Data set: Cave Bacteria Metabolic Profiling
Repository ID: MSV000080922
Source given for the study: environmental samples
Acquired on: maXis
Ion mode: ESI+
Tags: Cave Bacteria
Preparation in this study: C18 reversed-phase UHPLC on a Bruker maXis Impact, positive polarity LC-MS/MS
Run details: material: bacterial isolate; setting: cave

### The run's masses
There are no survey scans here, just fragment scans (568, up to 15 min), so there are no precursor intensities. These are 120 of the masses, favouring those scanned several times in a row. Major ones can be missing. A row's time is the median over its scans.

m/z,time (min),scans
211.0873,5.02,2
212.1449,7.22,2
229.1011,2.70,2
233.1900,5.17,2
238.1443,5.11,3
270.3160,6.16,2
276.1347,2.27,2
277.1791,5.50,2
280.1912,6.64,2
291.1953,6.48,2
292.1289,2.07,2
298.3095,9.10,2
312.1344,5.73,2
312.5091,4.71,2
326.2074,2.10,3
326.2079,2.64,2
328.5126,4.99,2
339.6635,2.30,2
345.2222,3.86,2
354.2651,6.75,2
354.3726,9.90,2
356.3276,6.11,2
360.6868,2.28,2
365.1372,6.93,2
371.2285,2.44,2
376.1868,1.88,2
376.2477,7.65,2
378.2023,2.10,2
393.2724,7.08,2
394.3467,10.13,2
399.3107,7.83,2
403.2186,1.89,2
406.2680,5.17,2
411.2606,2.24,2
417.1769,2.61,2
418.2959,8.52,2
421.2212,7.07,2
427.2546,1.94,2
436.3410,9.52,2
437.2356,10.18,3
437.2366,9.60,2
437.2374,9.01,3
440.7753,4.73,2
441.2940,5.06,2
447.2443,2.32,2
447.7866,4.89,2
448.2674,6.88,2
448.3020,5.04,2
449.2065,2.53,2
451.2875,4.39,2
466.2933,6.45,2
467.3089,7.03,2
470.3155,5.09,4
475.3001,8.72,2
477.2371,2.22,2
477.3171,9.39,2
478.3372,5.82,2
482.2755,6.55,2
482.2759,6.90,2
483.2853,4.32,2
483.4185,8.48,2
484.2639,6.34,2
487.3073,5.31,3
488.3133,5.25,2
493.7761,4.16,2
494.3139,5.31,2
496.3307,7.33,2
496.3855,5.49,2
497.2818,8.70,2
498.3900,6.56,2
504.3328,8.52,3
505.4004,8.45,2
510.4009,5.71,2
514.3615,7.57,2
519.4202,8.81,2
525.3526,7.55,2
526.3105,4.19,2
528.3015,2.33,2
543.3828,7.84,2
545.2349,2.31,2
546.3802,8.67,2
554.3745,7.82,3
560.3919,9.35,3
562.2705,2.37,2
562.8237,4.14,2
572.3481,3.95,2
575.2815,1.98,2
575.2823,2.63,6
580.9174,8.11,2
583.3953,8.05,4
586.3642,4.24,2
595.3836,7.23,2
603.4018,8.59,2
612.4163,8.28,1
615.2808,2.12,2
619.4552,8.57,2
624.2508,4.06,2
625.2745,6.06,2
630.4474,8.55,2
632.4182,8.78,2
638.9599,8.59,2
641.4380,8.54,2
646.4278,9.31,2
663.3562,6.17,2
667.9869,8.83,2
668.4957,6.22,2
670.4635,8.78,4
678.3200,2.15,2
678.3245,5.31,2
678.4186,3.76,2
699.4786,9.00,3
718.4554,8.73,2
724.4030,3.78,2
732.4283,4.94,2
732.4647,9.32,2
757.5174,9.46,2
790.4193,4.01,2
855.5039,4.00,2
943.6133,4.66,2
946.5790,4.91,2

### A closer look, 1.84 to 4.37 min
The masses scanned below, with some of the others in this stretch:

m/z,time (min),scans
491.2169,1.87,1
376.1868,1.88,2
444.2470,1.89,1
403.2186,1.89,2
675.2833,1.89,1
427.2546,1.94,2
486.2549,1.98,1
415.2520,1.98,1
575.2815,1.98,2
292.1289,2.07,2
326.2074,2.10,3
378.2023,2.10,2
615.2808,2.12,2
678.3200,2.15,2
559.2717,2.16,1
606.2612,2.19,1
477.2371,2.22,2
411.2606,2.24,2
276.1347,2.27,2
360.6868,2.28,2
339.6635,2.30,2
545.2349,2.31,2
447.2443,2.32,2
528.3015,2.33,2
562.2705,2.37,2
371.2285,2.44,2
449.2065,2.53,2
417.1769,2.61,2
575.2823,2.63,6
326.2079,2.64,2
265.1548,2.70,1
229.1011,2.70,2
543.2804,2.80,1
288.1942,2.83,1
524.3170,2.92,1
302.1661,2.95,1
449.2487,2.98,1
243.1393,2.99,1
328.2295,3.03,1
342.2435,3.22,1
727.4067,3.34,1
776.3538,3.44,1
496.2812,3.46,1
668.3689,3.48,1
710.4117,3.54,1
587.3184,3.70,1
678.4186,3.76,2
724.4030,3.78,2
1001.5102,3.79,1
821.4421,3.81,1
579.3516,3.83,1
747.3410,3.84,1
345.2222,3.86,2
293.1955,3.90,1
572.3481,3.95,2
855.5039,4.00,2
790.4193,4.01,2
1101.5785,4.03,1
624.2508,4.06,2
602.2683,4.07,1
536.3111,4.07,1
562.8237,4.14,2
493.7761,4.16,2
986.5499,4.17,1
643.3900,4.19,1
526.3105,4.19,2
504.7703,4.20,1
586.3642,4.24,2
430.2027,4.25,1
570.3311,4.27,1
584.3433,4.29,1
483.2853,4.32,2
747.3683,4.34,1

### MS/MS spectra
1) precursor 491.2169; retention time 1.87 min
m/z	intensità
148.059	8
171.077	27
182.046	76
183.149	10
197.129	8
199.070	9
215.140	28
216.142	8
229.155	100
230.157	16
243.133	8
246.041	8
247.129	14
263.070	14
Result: Likely formula C20H34N4O8S ([M+H]+, ion C20H35N4O8S+). Class: Polypeptides.
Peak formulas, by exact mass: 171.077 C7H11N2O3+; 182.046 C8H8NO4+; 183.149 C10H19N2O+; 197.129 C10H17N2O2+; 199.070 C8H11N2O4+; 215.140 C10H19N2O3+; 229.155 C11H21N2O3+

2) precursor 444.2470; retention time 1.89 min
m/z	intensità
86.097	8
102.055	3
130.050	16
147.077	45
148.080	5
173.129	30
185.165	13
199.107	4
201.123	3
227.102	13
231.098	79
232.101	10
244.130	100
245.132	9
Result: Likely formula C19H33N5O7 ([M+H]+, ion C19H34N5O7+).
Peak formulas, by exact mass: 86.097 C5H12N+; 130.050 C5H8NO3+; 147.077 C5H11N2O3+; 173.129 C8H17N2O2+; 185.165 C10H21N2O+; 227.102 C10H15N2O4+; 231.098 C9H15N2O5+; 244.130 C10H18N3O4+
Chance of each structure for C19H33N5O7 [M+H]+: CCC(C)C(NC(=O)C(N)CO)C(=O)N1CCCC1C(=O)NC(CCC(N)=O)C(=O)O (in silico), p=0.07; CC(C)CC(NC(=O)C(N)CO)C(=O)N1CCCC1C(=O)NC(CCC(N)=O)C(=O)O (in silico), p=0.04; not listed, p=0.89

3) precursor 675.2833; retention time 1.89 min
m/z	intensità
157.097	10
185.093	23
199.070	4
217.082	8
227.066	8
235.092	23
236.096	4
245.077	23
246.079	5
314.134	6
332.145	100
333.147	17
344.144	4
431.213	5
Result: Likely formula C27H42N6O14 ([M+H]+, ion C27H43N6O14+). Class: Polypeptides.
Peak formulas, by exact mass: 157.097 C7H13N2O2+; 185.093 C8H13N2O3+; 199.070 C8H11N2O4+

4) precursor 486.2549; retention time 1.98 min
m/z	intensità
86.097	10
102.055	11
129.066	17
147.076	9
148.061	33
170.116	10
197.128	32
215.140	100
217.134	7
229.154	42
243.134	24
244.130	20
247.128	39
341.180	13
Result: Likely formula C21H35N5O8 ([M+H]+, ion C21H36N5O8+). Class: Polypeptides. A better scan would help confirm this.
Peak formulas, by exact mass: 86.097 C5H12N+; 102.055 C4H8NO2+; 129.066 C5H9N2O2+; 147.076 C5H11N2O3+; 197.128 C10H17N2O2+; 215.140 C10H19N2O3+; 217.134 C13H17N2O+; 229.154 C11H21N2O3+; 243.134 C11H19N2O4+; 244.130 C10H18N3O4+; 247.128 C10H19N2O5+

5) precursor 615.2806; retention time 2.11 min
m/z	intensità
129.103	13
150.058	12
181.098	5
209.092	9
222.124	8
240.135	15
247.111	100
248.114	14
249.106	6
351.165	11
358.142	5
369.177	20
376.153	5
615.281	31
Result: Likely formula C26H42N6O9S ([M+H]+, ion C26H43N6O9S+). Class: Polypeptides.
Peak formulas, by exact mass: 129.103 C6H13N2O+; 150.058 C5H12NO2S+; 181.098 C9H13N2O2+; 209.092 C10H13N2O3+; 222.124 C11H16N3O2+; 240.135 C11H18N3O3+; 615.281 C26H43N6O9S+ precursor
Chance of each structure for C26H42N6O9S [M+H]+: CSCCC(NC(=O)C1CCCN1C(=O)C(CCC(=O)O)NC(=O)C(CCCCN)NC(=O)C1CCC(=O)N1)C(=O)O (in silico), p=0.23; not listed, p=0.77

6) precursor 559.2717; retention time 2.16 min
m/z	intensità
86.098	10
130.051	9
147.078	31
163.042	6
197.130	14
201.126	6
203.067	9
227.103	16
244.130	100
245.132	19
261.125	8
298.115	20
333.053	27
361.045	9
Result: Likely formula C23H38N6O10 ([M+H]+, ion C23H39N6O10+). Class: Polypeptides.
Peak formulas, by exact mass: 86.098 C5H12N+; 130.051 C5H8NO3+; 147.078 C5H11N2O3+; 197.130 C10H17N2O2+; 201.126 C14H17O+; 244.130 C10H18N3O4+; 333.053 C11H13N2O10+

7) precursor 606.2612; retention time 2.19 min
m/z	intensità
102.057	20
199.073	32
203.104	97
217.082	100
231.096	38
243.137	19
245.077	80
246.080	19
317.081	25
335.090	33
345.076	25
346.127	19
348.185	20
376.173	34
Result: Likely formula C24H39N5O13 ([M+H]+, ion C24H40N5O13+).
Peak formulas, by exact mass: 102.057 C4H8NO2+; 199.073 C8H11N2O4+; 203.104 C8H15N2O4+; 217.082 C8H13N2O5+; 231.096 C9H15N2O5+; 245.077 C9H13N2O6+; 335.090 C8H19N2O12+; 345.076 C9H17N2O12+; 346.127 C13H20N3O8+; 348.185 C13H26N5O6+

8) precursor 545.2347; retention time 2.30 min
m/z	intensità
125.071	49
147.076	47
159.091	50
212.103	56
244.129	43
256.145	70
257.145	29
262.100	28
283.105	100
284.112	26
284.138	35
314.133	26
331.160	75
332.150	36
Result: Likely formula C25H32N6O8 ([M+H]+, ion C25H33N6O8+). Class: Polypeptides.
Peak formulas, by exact mass: 125.071 C6H9N2O+; 147.076 C5H11N2O3+; 159.091 C10H11N2+; 212.103 C9H14N3O3+; 244.129 C10H18N3O4+; 256.145 C15H18N3O+

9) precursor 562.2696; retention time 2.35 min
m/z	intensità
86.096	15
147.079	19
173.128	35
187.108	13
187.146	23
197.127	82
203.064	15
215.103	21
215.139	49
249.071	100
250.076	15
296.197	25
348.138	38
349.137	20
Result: Likely formula C23H39N5O11 ([M+H]+, ion C23H40N5O11+).
Peak formulas, by exact mass: 86.096 C5H12N+; 173.128 C8H17N2O2+; 187.108 C8H15N2O3+; 187.146 C9H19N2O2+; 215.103 C9H15N2O4+; 215.139 C10H19N2O3+; 296.197 C15H26N3O3+; 349.137 C12H21N4O8+

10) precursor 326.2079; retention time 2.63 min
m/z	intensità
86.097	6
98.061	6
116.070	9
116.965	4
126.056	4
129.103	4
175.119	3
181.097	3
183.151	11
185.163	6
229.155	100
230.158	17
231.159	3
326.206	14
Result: Likely formula C16H27N3O4 ([M+H]+, ion C16H28N3O4+).
Peak formulas, by exact mass: 86.097 C5H12N+; 98.061 C5H8NO+; 116.070 C5H10NO2+; 126.056 C6H8NO2+; 129.103 C6H13N2O+; 183.151 C10H19N2O+; 185.163 C10H21N2O+; 229.155 C11H21N2O3+ (loss of C5H7NO); 326.206 C16H28N3O4+ precursor
Chance of each structure for C16H27N3O4 [M+H]+: Pro-Pro-Ile, CCC(C)C(NC(=O)C1CCCN1C(=O)C1CCCN1)C(=O)O, p=0.08; Pro-Ile-Pro, CCC(C)C(NC(=O)C1CCCN1)C(=O)N1CCCC1C(=O)O, p=0.04; not listed, p=0.88

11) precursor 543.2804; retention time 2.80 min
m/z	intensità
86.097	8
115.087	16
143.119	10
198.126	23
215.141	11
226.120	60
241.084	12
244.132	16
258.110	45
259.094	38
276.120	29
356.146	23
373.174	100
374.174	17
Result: Likely formula C23H38N6O9 ([M+H]+, ion C23H39N6O9+).
Peak formulas, by exact mass: 86.097 C5H12N+; 115.087 C5H11N2O+; 143.119 C7H15N2O+
Chance of each structure for C23H38N6O9 [M+H]+: CCC(C)C(NC(=O)CN)C(=O)N1CCCC1C(=O)NC(CCC(N)=O)C(=O)NC(CCC(=O)O)C(=O)O (in silico), p=0.12; CC(C)CC(NC(=O)CN)C(=O)N1CCCC1C(=O)NC(CCC(N)=O)C(=O)NC(CCC(=O)O)C(=O)O (in silico), p=0.09; not listed, p=0.79

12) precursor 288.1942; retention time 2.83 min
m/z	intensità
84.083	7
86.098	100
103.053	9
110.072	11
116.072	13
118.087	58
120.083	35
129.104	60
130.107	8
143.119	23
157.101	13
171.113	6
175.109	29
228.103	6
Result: Likely formula C13H25N3O4 ([M+H]+, ion C13H26N3O4+). Class: Polypeptides.
Peak formulas, by exact mass: 84.083 C5H10N+; 86.098 C5H12N+; 103.053 C8H7+; 110.072 C5H8N3+; 116.072 C5H10NO2+; 118.087 C5H12NO2+; 120.083 C8H10N+; 129.104 C6H13N2O+; 143.119 C7H15N2O+; 157.101 C12H13+; 171.113 C8H15N2O2+; 175.109 C7H15N2O3+
Chance of each structure for C13H25N3O4 [M+H]+: Ile-Gly-Val, CCC(C)C(N)C(=O)NCC(=O)NC(C(=O)O)C(C)C, p=0.13; Leu-Gly-Val, CC(C)CC(N)C(=O)NCC(=O)NC(C(=O)O)C(C)C, p=0.11; not listed, p=0.76

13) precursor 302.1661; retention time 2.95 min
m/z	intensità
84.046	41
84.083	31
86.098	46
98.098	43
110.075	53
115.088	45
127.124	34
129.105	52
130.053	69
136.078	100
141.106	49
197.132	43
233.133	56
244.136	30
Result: Small ions: 127.124 C7H15N2+, 115.088 C5H11N2O+, 98.098 C6H12N+, 86.098 C5H12N+, 84.046 C4H6NO+. Possible markers: 86.098 (leucine or isoleucine immonium), 84.046 (glutamate or glutamine fragment).

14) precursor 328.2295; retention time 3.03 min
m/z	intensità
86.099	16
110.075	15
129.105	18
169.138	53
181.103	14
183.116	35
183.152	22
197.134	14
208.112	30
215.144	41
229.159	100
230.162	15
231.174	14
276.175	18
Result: Unassigned.

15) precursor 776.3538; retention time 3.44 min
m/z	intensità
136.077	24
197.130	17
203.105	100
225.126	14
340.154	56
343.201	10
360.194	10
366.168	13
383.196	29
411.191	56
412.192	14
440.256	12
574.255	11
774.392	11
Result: Likely formula C35H49N7O13 ([M+H]+, ion C35H50N7O13+). Class: Polypeptides.
Peak formulas, by exact mass: 136.077 C8H10NO+; 197.130 C10H17N2O2+
Chance of each structure for C35H49N7O13 [M+H]+: CC(C)CC(NC(=O)C1CCC(=O)N1)C(=O)NC(CC(=O)O)C(=O)NC(C)C(=O)NC(Cc1ccc(O)cc1)C(=O)N1CCCC1C(=O)NC(CO)C(=O)O (in silico), p=0.10; not listed, p=0.90

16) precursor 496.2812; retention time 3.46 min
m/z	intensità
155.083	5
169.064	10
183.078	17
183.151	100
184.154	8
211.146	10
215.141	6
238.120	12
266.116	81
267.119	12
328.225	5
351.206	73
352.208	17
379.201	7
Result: Likely formula C23H37N5O7 ([M+H]+, ion C23H38N5O7+). Class: Polypeptides.
Peak formulas, by exact mass: 155.083 C7H11N2O2+; 169.064 C12H9O+; 183.078 C8H11N2O3+; 183.151 C10H19N2O+; 211.146 C11H19N2O2+; 238.120 C11H16N3O3+
Chance of each structure for C23H37N5O7 [M+H]+: CCC(C)C(NC(=O)C1CCCN1C(=O)CNC(=O)C1CCC(=O)N1)C(=O)NC(C(=O)O)C(C)C (in silico), p=0.15; CC(C)CC(NC(=O)C1CCCN1C(=O)CNC(=O)C1CCC(=O)N1)C(=O)NC(C(=O)O)C(C)C (in silico), p=0.04; not listed, p=0.81

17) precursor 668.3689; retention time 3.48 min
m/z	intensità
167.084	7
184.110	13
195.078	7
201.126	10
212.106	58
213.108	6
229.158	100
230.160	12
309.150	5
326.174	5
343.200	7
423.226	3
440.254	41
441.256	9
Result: Likely formula C30H49N7O10 ([M+H]+, ion C30H50N7O10+). Class: Peptidomimetics.
Peak formulas, by exact mass: 167.084 C8H11N2O2+; 195.078 C9H11N2O3+; 229.158 C16H21O+

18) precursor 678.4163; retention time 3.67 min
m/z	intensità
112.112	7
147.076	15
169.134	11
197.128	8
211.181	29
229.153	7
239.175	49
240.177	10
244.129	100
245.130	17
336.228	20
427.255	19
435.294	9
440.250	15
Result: Best ion formula, uncertain: C33H56N7O8+.
Peak formulas, by exact mass: 112.112 C7H14N+; 147.076 C5H11N2O3+; 169.134 C9H17N2O+; 197.128 C10H17N2O2+; 211.181 C12H23N2O+; 229.153 C11H21N2O3+; 239.175 C13H23N2O2+

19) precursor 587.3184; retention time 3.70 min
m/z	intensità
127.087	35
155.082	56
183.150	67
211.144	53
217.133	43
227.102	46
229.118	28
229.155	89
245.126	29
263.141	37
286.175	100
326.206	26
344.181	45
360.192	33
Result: Likely formula C29H42N6O7 ([M+H]+, ion C29H43N6O7+). Class: Polypeptides.
Peak formulas, by exact mass: 127.087 C6H11N2O+; 155.082 C7H11N2O2+; 183.150 C10H19N2O+; 211.144 C11H19N2O2+; 217.133 C13H17N2O+; 229.155 C11H21N2O3+; 245.126 C9H17N4O4+; 344.181 C15H26N3O6+
Chance of each structure for C29H42N6O7 [M+H]+: CC(C)CC(NC(=O)C1CCCN1C(=O)C(Cc1ccccc1)NC(=O)C1CCCN1C(=O)CN)C(=O)NCC(=O)O (in silico), p=0.09; CCC(C)C(NC(=O)C1CCCN1C(=O)C(Cc1ccccc1)NC(=O)C1CCCN1C(=O)CN)C(=O)NCC(=O)O (in silico), p=0.03; not listed, p=0.88

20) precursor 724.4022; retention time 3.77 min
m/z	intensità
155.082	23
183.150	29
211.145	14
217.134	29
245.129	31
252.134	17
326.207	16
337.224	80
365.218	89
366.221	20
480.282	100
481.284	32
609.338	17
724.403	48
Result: Likely formula C37H53N7O8 ([M+H]+, ion C37H54N7O8+). Class: Polypeptides.
Peak formulas, by exact mass: 155.082 C7H11N2O2+; 183.150 C10H19N2O+; 211.145 C11H19N2O2+; 217.134 C13H17N2O+; 245.129 C14H17N2O2+; 252.134 C12H18N3O3+; 724.403 C37H54N7O8+ precursor
Chance of each structure for C37H53N7O8 [M+H]+: CCC(C)C(NC(=O)C1CCCN1C(=O)CNC(=O)C1CCCN1C(=O)C(Cc1ccccc1)NC(=O)C1CCCN1)C(=O)N1CCCC1C(=O)O (in silico), p=0.15; CC(C)CC(NC(=O)C1CCCN1C(=O)CNC(=O)C1CCCN1C(=O)C(Cc1ccccc1)NC(=O)C1CCCN1)C(=O)N1CCCC1C(=O)O (in silico), p=0.03; not listed, p=0.82

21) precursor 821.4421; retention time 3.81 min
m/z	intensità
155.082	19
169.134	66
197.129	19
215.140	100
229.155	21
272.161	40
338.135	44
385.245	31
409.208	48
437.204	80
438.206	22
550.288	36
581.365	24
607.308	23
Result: Likely formula C38H60N8O12 ([M+H]+, ion C38H61N8O12+). Class: Polypeptides.
Peak formulas, by exact mass: 155.082 C7H11N2O2+; 169.134 C9H17N2O+; 197.129 C10H17N2O2+; 215.140 C10H19N2O3+; 229.155 C11H21N2O3+
Chance of each structure for C38H60N8O12 [M+H]+: CC(C)CC(NC(=O)C(NC(=O)C1CCCN1C(=O)C(CCC(=O)O)NC(=O)C1CCC(=O)N1)C(C)C)C(=O)NCC(=O)N1CCCC1C(=O)NC(C(=O)O)C(C)C (in silico), p=0.20; not listed, p=0.80

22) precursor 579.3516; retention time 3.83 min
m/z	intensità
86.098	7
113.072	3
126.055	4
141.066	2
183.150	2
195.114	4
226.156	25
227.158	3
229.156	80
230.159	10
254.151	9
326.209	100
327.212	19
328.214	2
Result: Likely formula C28H46N6O7 ([M+H]+, ion C28H47N6O7+). Class: Polypeptides.
Peak formulas, by exact mass: 86.098 C5H12N+; 126.055 C6H8NO2+; 195.114 C10H15N2O2+; 226.156 C11H20N3O2+; 229.156 C11H21N2O3+; 254.151 C12H20N3O3+

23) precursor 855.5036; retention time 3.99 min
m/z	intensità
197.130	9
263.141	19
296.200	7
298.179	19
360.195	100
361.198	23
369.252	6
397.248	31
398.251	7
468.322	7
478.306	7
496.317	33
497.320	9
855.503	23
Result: Best ion formula, uncertain: C43H67N8O10+. A better scan would help confirm this.
Chance of each structure for C43H66N8O10 [M+H]+: CC(C)C(NC(=O)C(NC(=O)C1CCCN1C(=O)C(N)C(C)O)C(C)C)C(=O)NC(C(=O)N1CCCC1C(=O)N1CCCC1C(=O)NC(Cc1ccccc1)C(=O)O)C(C)C, p=0.10; not listed, p=0.90

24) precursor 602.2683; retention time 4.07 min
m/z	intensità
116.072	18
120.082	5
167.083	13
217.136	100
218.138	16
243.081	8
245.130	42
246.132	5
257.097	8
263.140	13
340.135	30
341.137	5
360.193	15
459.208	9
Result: Likely formula C29H39N5O7S ([M+H]+, ion C29H40N5O7S+).
Peak formulas, by exact mass: 116.072 C5H10NO2+; 120.082 C8H10N+; 167.083 C8H11N2O2+
Chance of each structure for C29H39N5O7S [M+H]+: CSCCC(NC(=O)C1CCC(=O)N1)C(=O)N1CCCC1C(=O)NC(Cc1ccccc1)C(=O)N1CCCC1C(=O)O (in silico), p=0.22; not listed, p=0.78

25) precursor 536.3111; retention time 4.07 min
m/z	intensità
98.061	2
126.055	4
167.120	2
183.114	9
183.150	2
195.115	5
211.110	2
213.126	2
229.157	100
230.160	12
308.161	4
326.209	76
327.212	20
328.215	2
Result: Likely formula C26H41N5O7 ([M+H]+, ion C26H42N5O7+). Class: Polypeptides.
Peak formulas, by exact mass: 183.114 C9H15N2O2+; 195.115 C10H15N2O2+; 308.161 C15H22N3O4+
Chance of each structure for C26H41N5O7 [M+H]+: CCC(C)C(NC(=O)C1CCCN1C(=O)C1CCCN1C(=O)C(NC(=O)C1CCC(=O)N1)C(C)C)C(=O)O (in silico), p=0.10; CC(C)CC(NC(=O)C1CCCN1C(=O)C1CCCN1C(=O)C(NC(=O)C1CCC(=O)N1)C(C)C)C(=O)O (in silico), p=0.06; not listed, p=0.84

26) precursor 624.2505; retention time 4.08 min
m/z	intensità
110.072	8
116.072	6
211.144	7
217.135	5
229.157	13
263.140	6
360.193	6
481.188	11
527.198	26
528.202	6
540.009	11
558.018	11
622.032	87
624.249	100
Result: Appears at about the same time as scan 24, and the two masses fit one molecule, C29H39N5O7S, as [M+H]+ there and [M+Na]+ here. So this ion is probably C29H39N5NaO7S+.

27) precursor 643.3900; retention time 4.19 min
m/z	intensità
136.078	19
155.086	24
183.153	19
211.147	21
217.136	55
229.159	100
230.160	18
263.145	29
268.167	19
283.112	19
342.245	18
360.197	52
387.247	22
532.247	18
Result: Small ions: 155.086 C12H11+.

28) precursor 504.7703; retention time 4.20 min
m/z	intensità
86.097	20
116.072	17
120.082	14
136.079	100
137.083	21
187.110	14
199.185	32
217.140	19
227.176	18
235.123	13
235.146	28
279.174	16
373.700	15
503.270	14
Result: Small ions: 116.072 C5H10NO2+, 86.097 C5H12N+. Possible markers: 86.097 (leucine or isoleucine immonium).

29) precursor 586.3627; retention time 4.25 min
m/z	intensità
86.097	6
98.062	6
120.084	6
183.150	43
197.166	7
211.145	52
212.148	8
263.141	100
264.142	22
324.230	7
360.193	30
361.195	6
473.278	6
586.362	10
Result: Likely formula C31H47N5O6 ([M+H]+, ion C31H48N5O6+).
Peak formulas, by exact mass: 86.097 C5H12N+; 98.062 C5H8NO+; 183.150 C10H19N2O+; 197.166 C11H21N2O+; 211.145 C11H19N2O2+; 360.193 C19H26N3O4+; 586.362 C31H48N5O6+ precursor
Chance of each structure for C31H47N5O6 [M+H]+: CC(C)CC(N)C(=O)N1CCCC1C(=O)NC(CC(C)C)C(=O)N1CCCC1C(=O)NC(Cc1ccccc1)C(=O)O, p=0.10; CCC(C)C(NC(=O)C1CCCN1C(=O)C(N)CC(C)C)C(=O)N1CCCC1C(=O)NC(Cc1ccccc1)C(=O)O (in silico), p=0.03; not listed, p=0.87

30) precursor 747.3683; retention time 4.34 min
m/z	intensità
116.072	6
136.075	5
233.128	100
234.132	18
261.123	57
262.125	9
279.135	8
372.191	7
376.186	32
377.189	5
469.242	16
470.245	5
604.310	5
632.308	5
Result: Likely formula C39H50N6O9 ([M+H]+, ion C39H51N6O9+). Class: Polypeptides.
Peak formulas, by exact mass: 116.072 C5H10NO2+; 136.075 C8H10NO+; 233.128 C13H17N2O2+; 632.308 C34H42N5O7+

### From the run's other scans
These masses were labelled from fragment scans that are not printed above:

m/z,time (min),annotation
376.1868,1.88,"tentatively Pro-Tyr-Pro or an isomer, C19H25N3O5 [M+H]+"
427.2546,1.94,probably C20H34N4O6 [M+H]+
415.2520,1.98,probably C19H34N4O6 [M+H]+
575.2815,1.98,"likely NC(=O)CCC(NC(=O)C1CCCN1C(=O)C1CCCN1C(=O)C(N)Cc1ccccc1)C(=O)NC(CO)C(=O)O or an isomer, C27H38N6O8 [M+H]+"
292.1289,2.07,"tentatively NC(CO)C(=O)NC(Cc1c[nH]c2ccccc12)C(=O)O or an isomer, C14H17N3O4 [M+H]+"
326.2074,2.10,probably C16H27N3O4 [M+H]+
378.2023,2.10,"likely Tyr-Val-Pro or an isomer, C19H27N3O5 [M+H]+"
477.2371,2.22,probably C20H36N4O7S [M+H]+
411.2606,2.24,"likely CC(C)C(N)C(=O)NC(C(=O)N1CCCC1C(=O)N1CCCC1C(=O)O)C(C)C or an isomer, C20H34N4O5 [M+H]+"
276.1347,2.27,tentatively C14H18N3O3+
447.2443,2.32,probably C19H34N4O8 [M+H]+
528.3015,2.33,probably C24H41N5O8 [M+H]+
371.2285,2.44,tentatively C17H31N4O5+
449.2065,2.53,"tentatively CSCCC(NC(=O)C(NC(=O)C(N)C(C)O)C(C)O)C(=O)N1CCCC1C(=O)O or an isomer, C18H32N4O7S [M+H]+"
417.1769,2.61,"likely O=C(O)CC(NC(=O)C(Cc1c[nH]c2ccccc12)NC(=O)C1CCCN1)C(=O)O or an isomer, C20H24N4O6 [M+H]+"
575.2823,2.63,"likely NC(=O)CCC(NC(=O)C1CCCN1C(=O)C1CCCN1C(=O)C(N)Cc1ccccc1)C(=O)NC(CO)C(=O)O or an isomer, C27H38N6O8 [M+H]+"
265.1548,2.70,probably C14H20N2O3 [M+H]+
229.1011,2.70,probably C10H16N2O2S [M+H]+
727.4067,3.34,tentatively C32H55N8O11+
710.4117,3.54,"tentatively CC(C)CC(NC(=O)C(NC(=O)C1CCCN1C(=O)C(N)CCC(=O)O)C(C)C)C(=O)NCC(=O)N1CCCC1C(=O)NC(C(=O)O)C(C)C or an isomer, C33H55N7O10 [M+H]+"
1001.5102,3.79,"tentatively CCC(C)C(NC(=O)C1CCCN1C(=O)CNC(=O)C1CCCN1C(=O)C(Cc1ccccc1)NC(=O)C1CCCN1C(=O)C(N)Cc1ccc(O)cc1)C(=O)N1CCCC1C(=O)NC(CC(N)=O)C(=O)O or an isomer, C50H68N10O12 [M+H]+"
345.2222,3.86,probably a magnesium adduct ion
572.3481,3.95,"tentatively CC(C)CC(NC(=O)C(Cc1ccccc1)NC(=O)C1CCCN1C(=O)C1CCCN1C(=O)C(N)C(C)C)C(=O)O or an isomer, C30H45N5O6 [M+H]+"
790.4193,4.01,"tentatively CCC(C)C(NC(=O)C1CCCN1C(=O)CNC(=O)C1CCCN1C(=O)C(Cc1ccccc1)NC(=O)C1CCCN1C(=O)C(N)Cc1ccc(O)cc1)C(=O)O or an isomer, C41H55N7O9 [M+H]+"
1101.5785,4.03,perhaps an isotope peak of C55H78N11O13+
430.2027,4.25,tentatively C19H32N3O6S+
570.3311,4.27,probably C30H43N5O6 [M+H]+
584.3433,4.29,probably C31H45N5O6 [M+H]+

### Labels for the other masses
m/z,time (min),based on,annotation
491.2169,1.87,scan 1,probably C20H34N4O8S [M+H]+
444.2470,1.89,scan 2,probably C19H33N5O7 [M+H]+
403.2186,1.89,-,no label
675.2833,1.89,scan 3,probably C27H42N6O14 [M+H]+
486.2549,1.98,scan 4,probably C21H35N5O8 [M+H]+
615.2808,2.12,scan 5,probably C26H42N6O9S [M+H]+
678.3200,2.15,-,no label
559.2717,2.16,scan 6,probably C23H38N6O10 [M+H]+
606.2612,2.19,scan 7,probably C24H39N5O13 [M+H]+
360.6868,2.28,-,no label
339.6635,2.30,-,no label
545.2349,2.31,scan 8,probably C25H32N6O8 [M+H]+
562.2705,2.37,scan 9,probably C23H39N5O11 [M+H]+
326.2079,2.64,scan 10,probably C16H27N3O4 [M+H]+
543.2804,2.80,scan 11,probably C23H38N6O9 [M+H]+
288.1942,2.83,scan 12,probably C13H25N3O4 [M+H]+
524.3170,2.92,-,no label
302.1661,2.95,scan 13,no label
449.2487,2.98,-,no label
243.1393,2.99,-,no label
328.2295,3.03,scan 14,no label
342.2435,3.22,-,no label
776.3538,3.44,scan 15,probably C35H49N7O13 [M+H]+
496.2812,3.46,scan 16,probably C23H37N5O7 [M+H]+
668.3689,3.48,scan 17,probably C30H49N7O10 [M+H]+
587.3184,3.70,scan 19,probably C29H42N6O7 [M+H]+
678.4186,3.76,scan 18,tentatively C33H56N7O8+
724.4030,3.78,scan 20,probably C37H53N7O8 [M+H]+
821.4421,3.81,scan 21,probably C38H60N8O12 [M+H]+
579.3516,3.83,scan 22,probably C28H46N6O7 [M+H]+
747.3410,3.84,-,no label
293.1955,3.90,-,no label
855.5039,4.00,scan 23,tentatively C43H67N8O10+
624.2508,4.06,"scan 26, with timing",probably [M+Na]+ of the molecule that gives 602.2683 (C29H39N5O7S)
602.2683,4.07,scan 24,probably C29H39N5O7S [M+H]+
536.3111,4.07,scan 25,probably C26H41N5O7 [M+H]+
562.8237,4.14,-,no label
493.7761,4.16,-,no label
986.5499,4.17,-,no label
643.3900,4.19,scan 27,no label
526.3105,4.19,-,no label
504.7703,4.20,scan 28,no label
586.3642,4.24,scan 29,probably C31H47N5O6 [M+H]+
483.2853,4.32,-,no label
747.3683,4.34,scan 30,probably C39H50N6O9 [M+H]+

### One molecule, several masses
- At 4.07 min, 2 masses probably come from one molecule, C29H39N5O7S: 602.2683 [M+H]+ and 624.2508 [M+Na]+.